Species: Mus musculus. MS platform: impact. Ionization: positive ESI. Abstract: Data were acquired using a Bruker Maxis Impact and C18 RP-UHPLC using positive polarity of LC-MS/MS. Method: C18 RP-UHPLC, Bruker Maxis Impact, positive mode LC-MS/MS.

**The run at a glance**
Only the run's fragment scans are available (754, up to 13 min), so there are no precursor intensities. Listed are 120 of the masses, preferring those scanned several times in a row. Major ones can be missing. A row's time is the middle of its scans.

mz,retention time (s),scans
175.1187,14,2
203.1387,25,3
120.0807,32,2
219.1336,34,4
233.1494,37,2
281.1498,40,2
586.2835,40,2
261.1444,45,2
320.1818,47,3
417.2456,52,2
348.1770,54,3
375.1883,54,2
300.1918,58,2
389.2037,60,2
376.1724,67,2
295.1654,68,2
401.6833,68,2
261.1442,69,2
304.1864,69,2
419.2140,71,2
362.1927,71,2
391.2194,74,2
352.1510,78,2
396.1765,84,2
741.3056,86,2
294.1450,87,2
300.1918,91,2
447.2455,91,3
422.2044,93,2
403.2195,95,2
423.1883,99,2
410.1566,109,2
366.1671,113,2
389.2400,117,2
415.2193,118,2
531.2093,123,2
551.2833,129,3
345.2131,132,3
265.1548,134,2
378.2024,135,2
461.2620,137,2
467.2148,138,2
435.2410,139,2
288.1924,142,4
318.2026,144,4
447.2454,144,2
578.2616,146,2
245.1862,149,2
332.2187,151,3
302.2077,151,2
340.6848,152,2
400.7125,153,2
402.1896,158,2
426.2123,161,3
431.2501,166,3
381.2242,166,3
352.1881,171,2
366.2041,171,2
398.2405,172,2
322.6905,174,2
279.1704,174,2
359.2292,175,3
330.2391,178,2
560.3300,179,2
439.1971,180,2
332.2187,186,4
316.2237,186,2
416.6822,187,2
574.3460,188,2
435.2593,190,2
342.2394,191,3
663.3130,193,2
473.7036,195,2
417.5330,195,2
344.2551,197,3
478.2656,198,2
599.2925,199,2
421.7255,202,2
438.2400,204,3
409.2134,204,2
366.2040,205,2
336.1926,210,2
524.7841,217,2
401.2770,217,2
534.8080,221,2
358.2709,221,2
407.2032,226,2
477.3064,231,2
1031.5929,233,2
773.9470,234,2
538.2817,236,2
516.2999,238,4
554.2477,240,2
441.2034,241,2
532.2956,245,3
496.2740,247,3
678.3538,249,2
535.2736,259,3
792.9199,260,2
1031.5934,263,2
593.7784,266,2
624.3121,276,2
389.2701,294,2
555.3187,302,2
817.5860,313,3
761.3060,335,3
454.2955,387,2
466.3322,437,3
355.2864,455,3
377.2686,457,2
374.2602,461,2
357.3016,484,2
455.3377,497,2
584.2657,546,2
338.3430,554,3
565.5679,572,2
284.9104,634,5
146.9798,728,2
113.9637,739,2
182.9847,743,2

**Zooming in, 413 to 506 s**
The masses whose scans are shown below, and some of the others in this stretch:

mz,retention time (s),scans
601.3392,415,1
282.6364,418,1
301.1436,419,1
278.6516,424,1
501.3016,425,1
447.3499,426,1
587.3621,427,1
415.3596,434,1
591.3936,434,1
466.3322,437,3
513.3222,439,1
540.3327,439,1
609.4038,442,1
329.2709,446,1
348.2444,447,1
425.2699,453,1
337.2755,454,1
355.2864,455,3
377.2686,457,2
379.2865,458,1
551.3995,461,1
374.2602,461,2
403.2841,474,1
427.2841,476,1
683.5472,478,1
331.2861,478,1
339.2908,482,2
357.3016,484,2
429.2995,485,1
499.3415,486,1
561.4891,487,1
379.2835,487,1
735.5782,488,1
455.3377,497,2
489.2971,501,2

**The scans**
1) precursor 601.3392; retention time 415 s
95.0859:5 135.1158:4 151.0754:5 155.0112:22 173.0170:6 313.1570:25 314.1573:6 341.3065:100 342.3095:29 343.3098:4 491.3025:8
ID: Likely the lipid LPI 18:0 (C27H53O12P, [M+H]+).
Assigned peaks:
- 95.0859 = C7H11+
- 151.0754 = C9H11O2+
- 155.0112 = C3H8O5P+
- 341.3065 = C21H41O3+
- 491.3025 = C21H48O10P+ (loss of C6H6O2)

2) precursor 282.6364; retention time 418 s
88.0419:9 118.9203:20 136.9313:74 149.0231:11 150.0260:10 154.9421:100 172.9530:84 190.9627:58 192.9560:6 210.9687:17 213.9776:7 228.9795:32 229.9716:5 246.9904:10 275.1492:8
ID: Likely inorganic or metal-containing ion.

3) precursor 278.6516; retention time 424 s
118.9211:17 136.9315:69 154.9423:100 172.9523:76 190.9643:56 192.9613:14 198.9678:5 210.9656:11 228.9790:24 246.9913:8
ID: Likely inorganic or metal-containing ion.

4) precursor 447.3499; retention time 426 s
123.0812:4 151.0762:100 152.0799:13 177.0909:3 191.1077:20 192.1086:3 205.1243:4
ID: [M+H]+ of C28H46O4; a weak lead is 13'-Carboxy-gamma-tocopherol, Cc1c(O)cc2c(c1C)OC(C)(CCCC(C)CCCC(C)CCCC(C)C(=O)O)CC2 or something close to it. Likely class: Prenol lipids.
Assigned peaks:
- 151.0762 = C9H11O2+
- 191.1077 = C12H15O2+
Possible structures for C28H46O4 [M+H]+ (probability):
- 13'-Carboxy-gamma-tocopherol, Cc1c(O)cc2c(c1C)OC(C)(CCCC(C)CCCC(C)CCCC(C)C(=O)O)CC2: 0.44
- CC1=C(C)C(=O)C(CCC(C)CCCC(C)CCCC(C)CCCC(C)C(=O)O)=CC1=O: 0.11
- COc1cc(C)c2c(c1)CCC(C)(CCCC(C)CCCC(C)CCCC(C)C(=O)O)O2: 0.03
- something else: 0.42

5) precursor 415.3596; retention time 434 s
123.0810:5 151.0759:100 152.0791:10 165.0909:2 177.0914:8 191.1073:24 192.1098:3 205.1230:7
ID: C28H47O2+; most likely C28H46O2 as [M+H]+. No structure assigned. Likely class: Prenol lipids.
Assigned peaks:
- 123.0810 = C8H11O+
- 151.0759 = C9H11O2+
- 177.0914 = C11H13O2+
- 191.1073 = C12H15O2+
- 205.1230 = C13H17O2+
Possible structures for C28H46O2 [M+H]+ (probability):
- CC(C)=CCCC(C)CCCC(C)CCCC1(C)CCc2cc(O)c(C)c(C)c2O1: 0.21
- CC(C)=CCCC(C)CCCC(C)CCCC1(C)CCc2c(C)c(O)cc(C)c2O1: 0.13
- something else: 0.66

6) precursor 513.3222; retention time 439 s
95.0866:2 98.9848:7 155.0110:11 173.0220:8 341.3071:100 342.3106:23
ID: Likely the lipid LPG 18:0 (C24H49O9P, [M+H]+).
Assigned peaks:
- 98.9848 = H4O4P+
- 155.0110 = C3H8O5P+
- 173.0220 = C3H10O6P+
- 341.3071 = C21H41O3+ (loss of C3H9O6P)

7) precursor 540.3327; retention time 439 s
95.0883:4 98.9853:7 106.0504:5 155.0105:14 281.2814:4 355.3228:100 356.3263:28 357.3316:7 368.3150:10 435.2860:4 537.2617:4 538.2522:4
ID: The ion is C25H51NO9P+. Likely class: Glycerophospholipids.
Assigned peaks:
- 98.9853 = H4O4P+
- 106.0504 = C3H8NO3+
- 155.0105 = C3H8O5P+
- 355.3228 = C22H43O3+ (loss of C3H8NO6P)
- 368.3150 = C22H42NO3+ (loss of C3H9O6P)

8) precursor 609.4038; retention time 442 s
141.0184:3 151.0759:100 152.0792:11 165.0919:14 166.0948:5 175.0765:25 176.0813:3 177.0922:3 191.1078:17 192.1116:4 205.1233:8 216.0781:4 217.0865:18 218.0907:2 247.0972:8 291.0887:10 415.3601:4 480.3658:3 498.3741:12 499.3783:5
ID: C34H57O9+; most likely C34H56O9 as [M+H]+. No structure assigned. Likely class: Prenol lipids.
Assigned peaks:
- 151.0759 = C9H11O2+
- 165.0919 = C10H13O2+
- 175.0765 = C11H11O2+
- 191.1078 = C12H15O2+
- 205.1233 = C13H17O2+
- 217.0865 = C13H13O3+
- 247.0972 = C14H15O4+
- 291.0887 = C15H15O6+
- 415.3601 = C28H47O2+ (loss of C6H10O7)
- 498.3741 = C32H50O4+•

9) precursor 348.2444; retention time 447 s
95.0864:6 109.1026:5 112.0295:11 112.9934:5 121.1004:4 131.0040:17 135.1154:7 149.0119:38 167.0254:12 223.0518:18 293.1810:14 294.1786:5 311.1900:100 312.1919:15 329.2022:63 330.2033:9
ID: Low-mass fragments fit 109.1026 C8H13+, 95.0864 C7H11+. No formula scored well. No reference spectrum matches.

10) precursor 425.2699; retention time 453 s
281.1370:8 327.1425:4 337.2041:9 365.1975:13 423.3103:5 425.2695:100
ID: Ion formula probably C25H38NaO4+. Another ion of the same compound would help confirm this.

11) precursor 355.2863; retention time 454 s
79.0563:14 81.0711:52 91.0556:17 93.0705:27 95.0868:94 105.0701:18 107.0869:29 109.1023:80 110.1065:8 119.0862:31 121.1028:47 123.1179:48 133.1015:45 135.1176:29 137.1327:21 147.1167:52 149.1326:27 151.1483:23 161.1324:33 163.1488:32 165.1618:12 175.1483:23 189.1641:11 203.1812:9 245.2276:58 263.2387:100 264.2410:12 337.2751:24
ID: C21H39O4+; most likely C21H38O4 as [M+H]+. No structure assigned.
Assigned peaks:
- 81.0711 = C6H9+
- 91.0556 = C7H7+
- 93.0705 = C7H9+
- 95.0868 = C7H11+
- 105.0701 = C8H9+
- 107.0869 = C8H11+
- 109.1023 = C8H13+
- 119.0862 = C9H11+
- 123.1179 = C9H15+
- 133.1015 = C10H13+
- 135.1176 = C10H15+
- 137.1327 = C10H17+
- 147.1167 = C11H15+
- 149.1326 = C11H17+
- 151.1483 = C11H19+
- 161.1324 = C12H17+
- 163.1488 = C12H19+ (loss of C9H20O4)
- 175.1483 = C13H19+
- 189.1641 = C14H21+
- 245.2276 = C18H29+
- 263.2387 = C18H31O+ (loss of C3H8O3)
- 337.2751 = C21H37O3+ (loss of H2O)

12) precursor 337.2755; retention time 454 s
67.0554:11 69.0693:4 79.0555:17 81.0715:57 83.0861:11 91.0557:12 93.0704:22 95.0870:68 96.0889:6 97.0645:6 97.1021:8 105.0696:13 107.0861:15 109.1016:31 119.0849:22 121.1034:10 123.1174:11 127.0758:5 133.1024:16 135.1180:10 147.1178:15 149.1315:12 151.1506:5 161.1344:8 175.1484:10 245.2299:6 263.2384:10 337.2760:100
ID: Appears at about the same time as scan 11, and together they fit one molecule, C21H38O4, as [M+H]+ there and [M+H-H2O]+ here. So this ion is probably C21H37O3+.
Assigned peaks:
- 67.0554 = C5H7+
- 69.0693 = C5H9+
- 79.0555 = C6H7+
- 83.0861 = C6H11+
- 93.0704 = C7H9+
- 97.0645 = C6H9O+
- 97.1021 = C7H13+
- 105.0696 = C8H9+
- 107.0861 = C8H11+
- 109.1016 = C8H13+
- 119.0849 = C9H11+
- 123.1174 = C9H15+
- 127.0758 = C7H11O2+
- 133.1024 = C10H13+
- 135.1180 = C10H15+
- 147.1178 = C11H15+ (loss of C10H22O3)
- 149.1315 = C11H17+ (loss of C10H20O3)
- 175.1484 = C13H19+ (loss of C8H18O3)
- 263.2384 = C18H31O+ (loss of C3H6O2)
- 337.2760 = precursor

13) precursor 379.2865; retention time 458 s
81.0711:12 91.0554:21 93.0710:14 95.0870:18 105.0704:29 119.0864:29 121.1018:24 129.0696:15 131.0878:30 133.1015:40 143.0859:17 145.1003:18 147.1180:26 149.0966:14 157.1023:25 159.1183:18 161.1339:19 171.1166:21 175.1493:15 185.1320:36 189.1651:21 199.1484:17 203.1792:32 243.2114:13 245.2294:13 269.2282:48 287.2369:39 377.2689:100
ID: The ion is C23H39O4+.
Assigned peaks:
- 81.0711 = C6H9+
- 91.0554 = C7H7+
- 93.0710 = C7H9+
- 105.0704 = C8H9+
- 119.0864 = C9H11+
- 121.1018 = C9H13+
- 129.0696 = C10H9+
- 133.1015 = C10H13+
- 143.0859 = C11H11+
- 145.1003 = C11H13+
- 147.1180 = C11H15+
- 149.0966 = C10H13O+
- 157.1023 = C12H13+
- 159.1183 = C12H15+
- 161.1339 = C12H17+
- 171.1166 = C13H15+
- 175.1493 = C13H19+
- 185.1320 = C14H17+
- 189.1651 = C14H21+ (loss of C9H18O4)
- 199.1484 = C15H19+
- 203.1792 = C15H23+ (loss of C8H16O4)
- 243.2114 = C18H27+ (loss of C5H12O4)
- 269.2282 = C20H29+
- 287.2369 = C20H31O+ (loss of C3H8O3)

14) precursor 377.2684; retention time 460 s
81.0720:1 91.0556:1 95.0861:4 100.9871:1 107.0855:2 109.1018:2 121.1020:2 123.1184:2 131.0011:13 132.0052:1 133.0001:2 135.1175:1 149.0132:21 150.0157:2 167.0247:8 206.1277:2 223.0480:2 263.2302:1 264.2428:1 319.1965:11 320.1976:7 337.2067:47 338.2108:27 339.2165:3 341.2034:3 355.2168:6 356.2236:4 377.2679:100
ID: Elutes with scan 11, and together they fit one molecule, C21H38O4, as [M+H]+ there and [M+Na]+ here. So this ion is probably C21H38NaO4+.

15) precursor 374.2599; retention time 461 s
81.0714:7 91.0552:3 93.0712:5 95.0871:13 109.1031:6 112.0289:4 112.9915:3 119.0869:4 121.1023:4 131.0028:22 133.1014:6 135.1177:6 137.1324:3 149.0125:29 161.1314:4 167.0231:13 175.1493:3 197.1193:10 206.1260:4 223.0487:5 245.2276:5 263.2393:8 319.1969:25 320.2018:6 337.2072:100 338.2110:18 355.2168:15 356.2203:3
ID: Low-mass fragments fit 135.1177 C10H15+, 133.1014 C10H13+. No formula scored well. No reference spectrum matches.

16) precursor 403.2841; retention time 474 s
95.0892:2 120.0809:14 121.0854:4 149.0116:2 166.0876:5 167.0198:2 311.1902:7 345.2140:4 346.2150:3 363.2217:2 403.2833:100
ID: Low-mass fragments fit 166.0876 C9H12NO2+. No formula scored well. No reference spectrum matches.

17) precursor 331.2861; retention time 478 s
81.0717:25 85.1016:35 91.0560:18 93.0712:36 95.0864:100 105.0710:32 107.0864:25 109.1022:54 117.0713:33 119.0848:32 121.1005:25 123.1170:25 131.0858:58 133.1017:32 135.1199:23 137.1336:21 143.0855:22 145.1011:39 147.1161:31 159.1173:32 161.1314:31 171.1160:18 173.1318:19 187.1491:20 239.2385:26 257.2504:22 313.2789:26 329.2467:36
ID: C19H39O4+; most likely C19H38O4 as [M+H]+. No structure assigned.
Assigned peaks:
- 85.1016 = C6H13+
- 93.0712 = C7H9+
- 95.0864 = C7H11+
- 105.0710 = C8H9+
- 107.0864 = C8H11+
- 109.1022 = C8H13+
- 119.0848 = C9H11+
- 121.1005 = C9H13+
- 123.1170 = C9H15+
- 131.0858 = C10H11+
- 133.1017 = C10H13+
- 137.1336 = C10H17+
- 145.1011 = C11H13+
- 147.1161 = C11H15+
- 159.1173 = C12H15+
- 173.1318 = C13H17+
- 239.2385 = C16H31O+ (loss of C3H8O3)

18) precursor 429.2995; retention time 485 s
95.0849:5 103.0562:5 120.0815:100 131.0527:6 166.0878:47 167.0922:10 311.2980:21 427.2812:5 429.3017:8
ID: Low-mass fragments fit 166.0878 C9H12NO2+. No formula scored well. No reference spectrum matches.

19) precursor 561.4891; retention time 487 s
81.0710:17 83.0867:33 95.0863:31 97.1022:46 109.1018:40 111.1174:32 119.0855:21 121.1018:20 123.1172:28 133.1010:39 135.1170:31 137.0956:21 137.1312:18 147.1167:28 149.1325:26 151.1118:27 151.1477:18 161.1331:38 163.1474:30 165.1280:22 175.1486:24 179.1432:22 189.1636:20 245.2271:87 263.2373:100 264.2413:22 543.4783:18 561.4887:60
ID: The ion is C36H65O4+. Likely class: Fatty Acyls.
Assigned peaks:
- 81.0710 = C6H9+
- 83.0867 = C6H11+
- 95.0863 = C7H11+
- 97.1022 = C7H13+
- 109.1018 = C8H13+
- 111.1174 = C8H15+
- 119.0855 = C9H11+
- 121.1018 = C9H13+
- 123.1172 = C9H15+
- 133.1010 = C10H13+
- 135.1170 = C10H15+
- 137.0956 = C9H13O+
- 147.1167 = C11H15+
- 149.1325 = C11H17+
- 151.1118 = C10H15O+
- 151.1477 = C11H19+
- 161.1331 = C12H17+
- 163.1474 = C12H19+
- 165.1280 = C11H17O+
- 175.1486 = C13H19+
- 179.1432 = C12H19O+
- 189.1636 = C14H21+
- 245.2271 = C18H29+
- 263.2373 = C18H31O+
- 543.4783 = C36H63O3+ (loss of H2O)
- 561.4887 = precursor

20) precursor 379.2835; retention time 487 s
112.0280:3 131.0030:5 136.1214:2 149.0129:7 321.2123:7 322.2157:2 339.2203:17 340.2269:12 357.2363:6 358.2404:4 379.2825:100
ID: The ion is C21H40NaO4+. Another ion of the same compound would help confirm this.

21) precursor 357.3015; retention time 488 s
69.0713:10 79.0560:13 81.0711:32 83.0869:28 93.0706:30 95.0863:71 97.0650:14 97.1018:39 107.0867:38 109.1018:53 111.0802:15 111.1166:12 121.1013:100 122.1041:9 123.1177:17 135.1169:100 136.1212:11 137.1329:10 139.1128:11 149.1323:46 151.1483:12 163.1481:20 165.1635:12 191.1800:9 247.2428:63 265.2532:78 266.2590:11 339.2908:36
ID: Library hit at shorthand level: MG 18:1 | C21H40O4 | [M+H]+. Double-bond position and branching are not determined. Class: monoacylglycerol.
Assigned peaks:
- 81.0711 = C6H9+
- 83.0869 = C6H11+
- 93.0706 = C7H9+
- 95.0863 = C7H11+
- 97.0650 = C6H9O+
- 97.1018 = C7H13+
- 107.0867 = C8H11+
- 109.1018 = C8H13+
- 111.0802 = C7H11O+
- 111.1166 = C8H15+
- 121.1013 = C9H13+
- 123.1177 = C9H15+
- 135.1169 = C10H15+
- 137.1329 = C10H17+
- 139.1128 = C9H15O+
- 149.1323 = C11H17+
- 151.1483 = C11H19+
- 163.1481 = C12H19+
- 165.1635 = C12H21+ (loss of C9H20O4)
- 191.1800 = C14H23+
- 247.2428 = C18H31+
- 265.2532 = C18H33O+ (loss of C3H8O3)
- 339.2908 = C21H39O3+ (loss of H2O)

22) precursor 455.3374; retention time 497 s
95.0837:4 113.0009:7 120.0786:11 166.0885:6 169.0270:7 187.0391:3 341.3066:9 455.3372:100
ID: Ion formula probably C24H48NaO6+. A better scan would help confirm this.
Assigned peaks:
- 341.3066 = C21H41O3+ (loss of C3H7NaO3)
- 455.3372 = precursor
Possible structures for C24H48O6 [M+Na]+ (probability):
- 2-(hydroxymethyl)-6-(16-methylheptadecoxy)oxane-3,4,5-triol, CC(C)CCCCCCCCCCCCCCCOC1OC(CO)C(O)C(O)C1O: 0.08
- 3-(2,3-Dihydroxypropoxy)-2-hydroxypropyl stearate, CCCCCCCCCCCCCCCCCC(=O)OCC(O)COCC(O)CO: 0.04
- Tetrasclerol F, CCCCCCCCCC(O)C(O)CCC(O)C(O)CCCCCCCCC(=O)O: 0.03
- something else: 0.85

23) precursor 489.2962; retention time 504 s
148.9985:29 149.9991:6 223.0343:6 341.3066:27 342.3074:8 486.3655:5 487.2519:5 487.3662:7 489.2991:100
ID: C23H47NaO7P+; most likely C23H47O7P as [M+Na]+. No structure assigned. Likely class: Glycerophospholipids. A better scan would help confirm this.
Assigned peaks:
- 148.9985 = C2H7NaO4P+
- 223.0343 = C5H13NaO6P+
- 341.3066 = C21H41O3+ (loss of C2H6NaO4P)
- 489.2991 = precursor
Possible structures for C23H47O7P [M+Na]+ (probability):
- CCCCCCCCCCCCCCCCCC(=O)OCC(O)COP(=O)(O)OCC (in silico): 0.11
- CCCCCCCCCCCCCCCCCC(=O)OCC(O)COP(=O)(OC)OC (in silico): 0.05
- something else: 0.84

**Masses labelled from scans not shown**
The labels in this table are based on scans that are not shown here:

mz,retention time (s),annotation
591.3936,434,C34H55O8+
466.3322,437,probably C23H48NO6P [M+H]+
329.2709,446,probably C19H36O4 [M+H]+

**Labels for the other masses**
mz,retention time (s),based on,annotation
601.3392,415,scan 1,"likely LPI 18:0, C27H53O12P [M+H]+"
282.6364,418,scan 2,probably an inorganic or metal-containing ion
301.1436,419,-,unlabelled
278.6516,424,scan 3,probably an inorganic or metal-containing ion
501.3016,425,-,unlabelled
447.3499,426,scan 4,"tentatively 13'-Carboxy-gamma-tocopherol or an isomer, C28H46O4 [M+H]+"
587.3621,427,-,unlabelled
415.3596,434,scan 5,probably C28H46O2 [M+H]+
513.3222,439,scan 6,"likely LPG 18:0, C24H49O9P [M+H]+"
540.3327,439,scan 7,C25H51NO9P+
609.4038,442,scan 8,probably C34H56O9 [M+H]+
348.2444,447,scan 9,unlabelled
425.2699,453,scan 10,tentatively C25H38NaO4+
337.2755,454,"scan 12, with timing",probably [M+H-H2O]+ of the molecule that gives 355.2864 (C21H38O4)
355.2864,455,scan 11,probably C21H38O4 [M+H]+
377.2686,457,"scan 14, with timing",probably [M+Na]+ of the molecule that gives 355.2864 (C21H38O4)
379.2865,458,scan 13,C23H39O4+
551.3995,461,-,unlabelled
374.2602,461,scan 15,unlabelled
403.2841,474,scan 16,unlabelled
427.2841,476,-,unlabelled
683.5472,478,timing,probably [2M+Na]+ of the molecule that gives 331.2861 (C19H38O4)
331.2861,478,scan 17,probably C19H38O4 [M+H]+
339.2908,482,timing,probably [M+H-H2O]+ of the molecule that gives 357.3016 (putatively MG 18:1)
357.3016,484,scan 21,"putatively MG 18:1, C21H40O4 [M+H]+"
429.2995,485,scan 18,unlabelled
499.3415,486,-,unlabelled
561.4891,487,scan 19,C36H65O4+
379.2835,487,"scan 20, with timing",probably [M+Na]+ of the molecule that gives 357.3016 (putatively MG 18:1)
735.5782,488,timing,probably [2M+Na]+ of the molecule that gives 357.3016 (putatively MG 18:1)
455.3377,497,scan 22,tentatively C24H48NaO6+
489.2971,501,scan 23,probably C23H47O7P [M+Na]+

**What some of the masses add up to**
- At 455 s, 3 masses probably come from one molecule, C21H38O4: 355.2864 [M+H]+, 377.2686 [M+Na]+ and 337.2755 [M+H-H2O]+.
- At 478 s, 2 masses probably come from one molecule, C19H38O4: 331.2861 [M+H]+ and 683.5472 [2M+Na]+.
- At 484 s, 4 masses probably come from one molecule, putatively MG 18:1 (C21H40O4): 357.3016 [M+H]+, 379.2835 [M+Na]+, 339.2908 [M+H-H2O]+ and 735.5782 [2M+Na]+.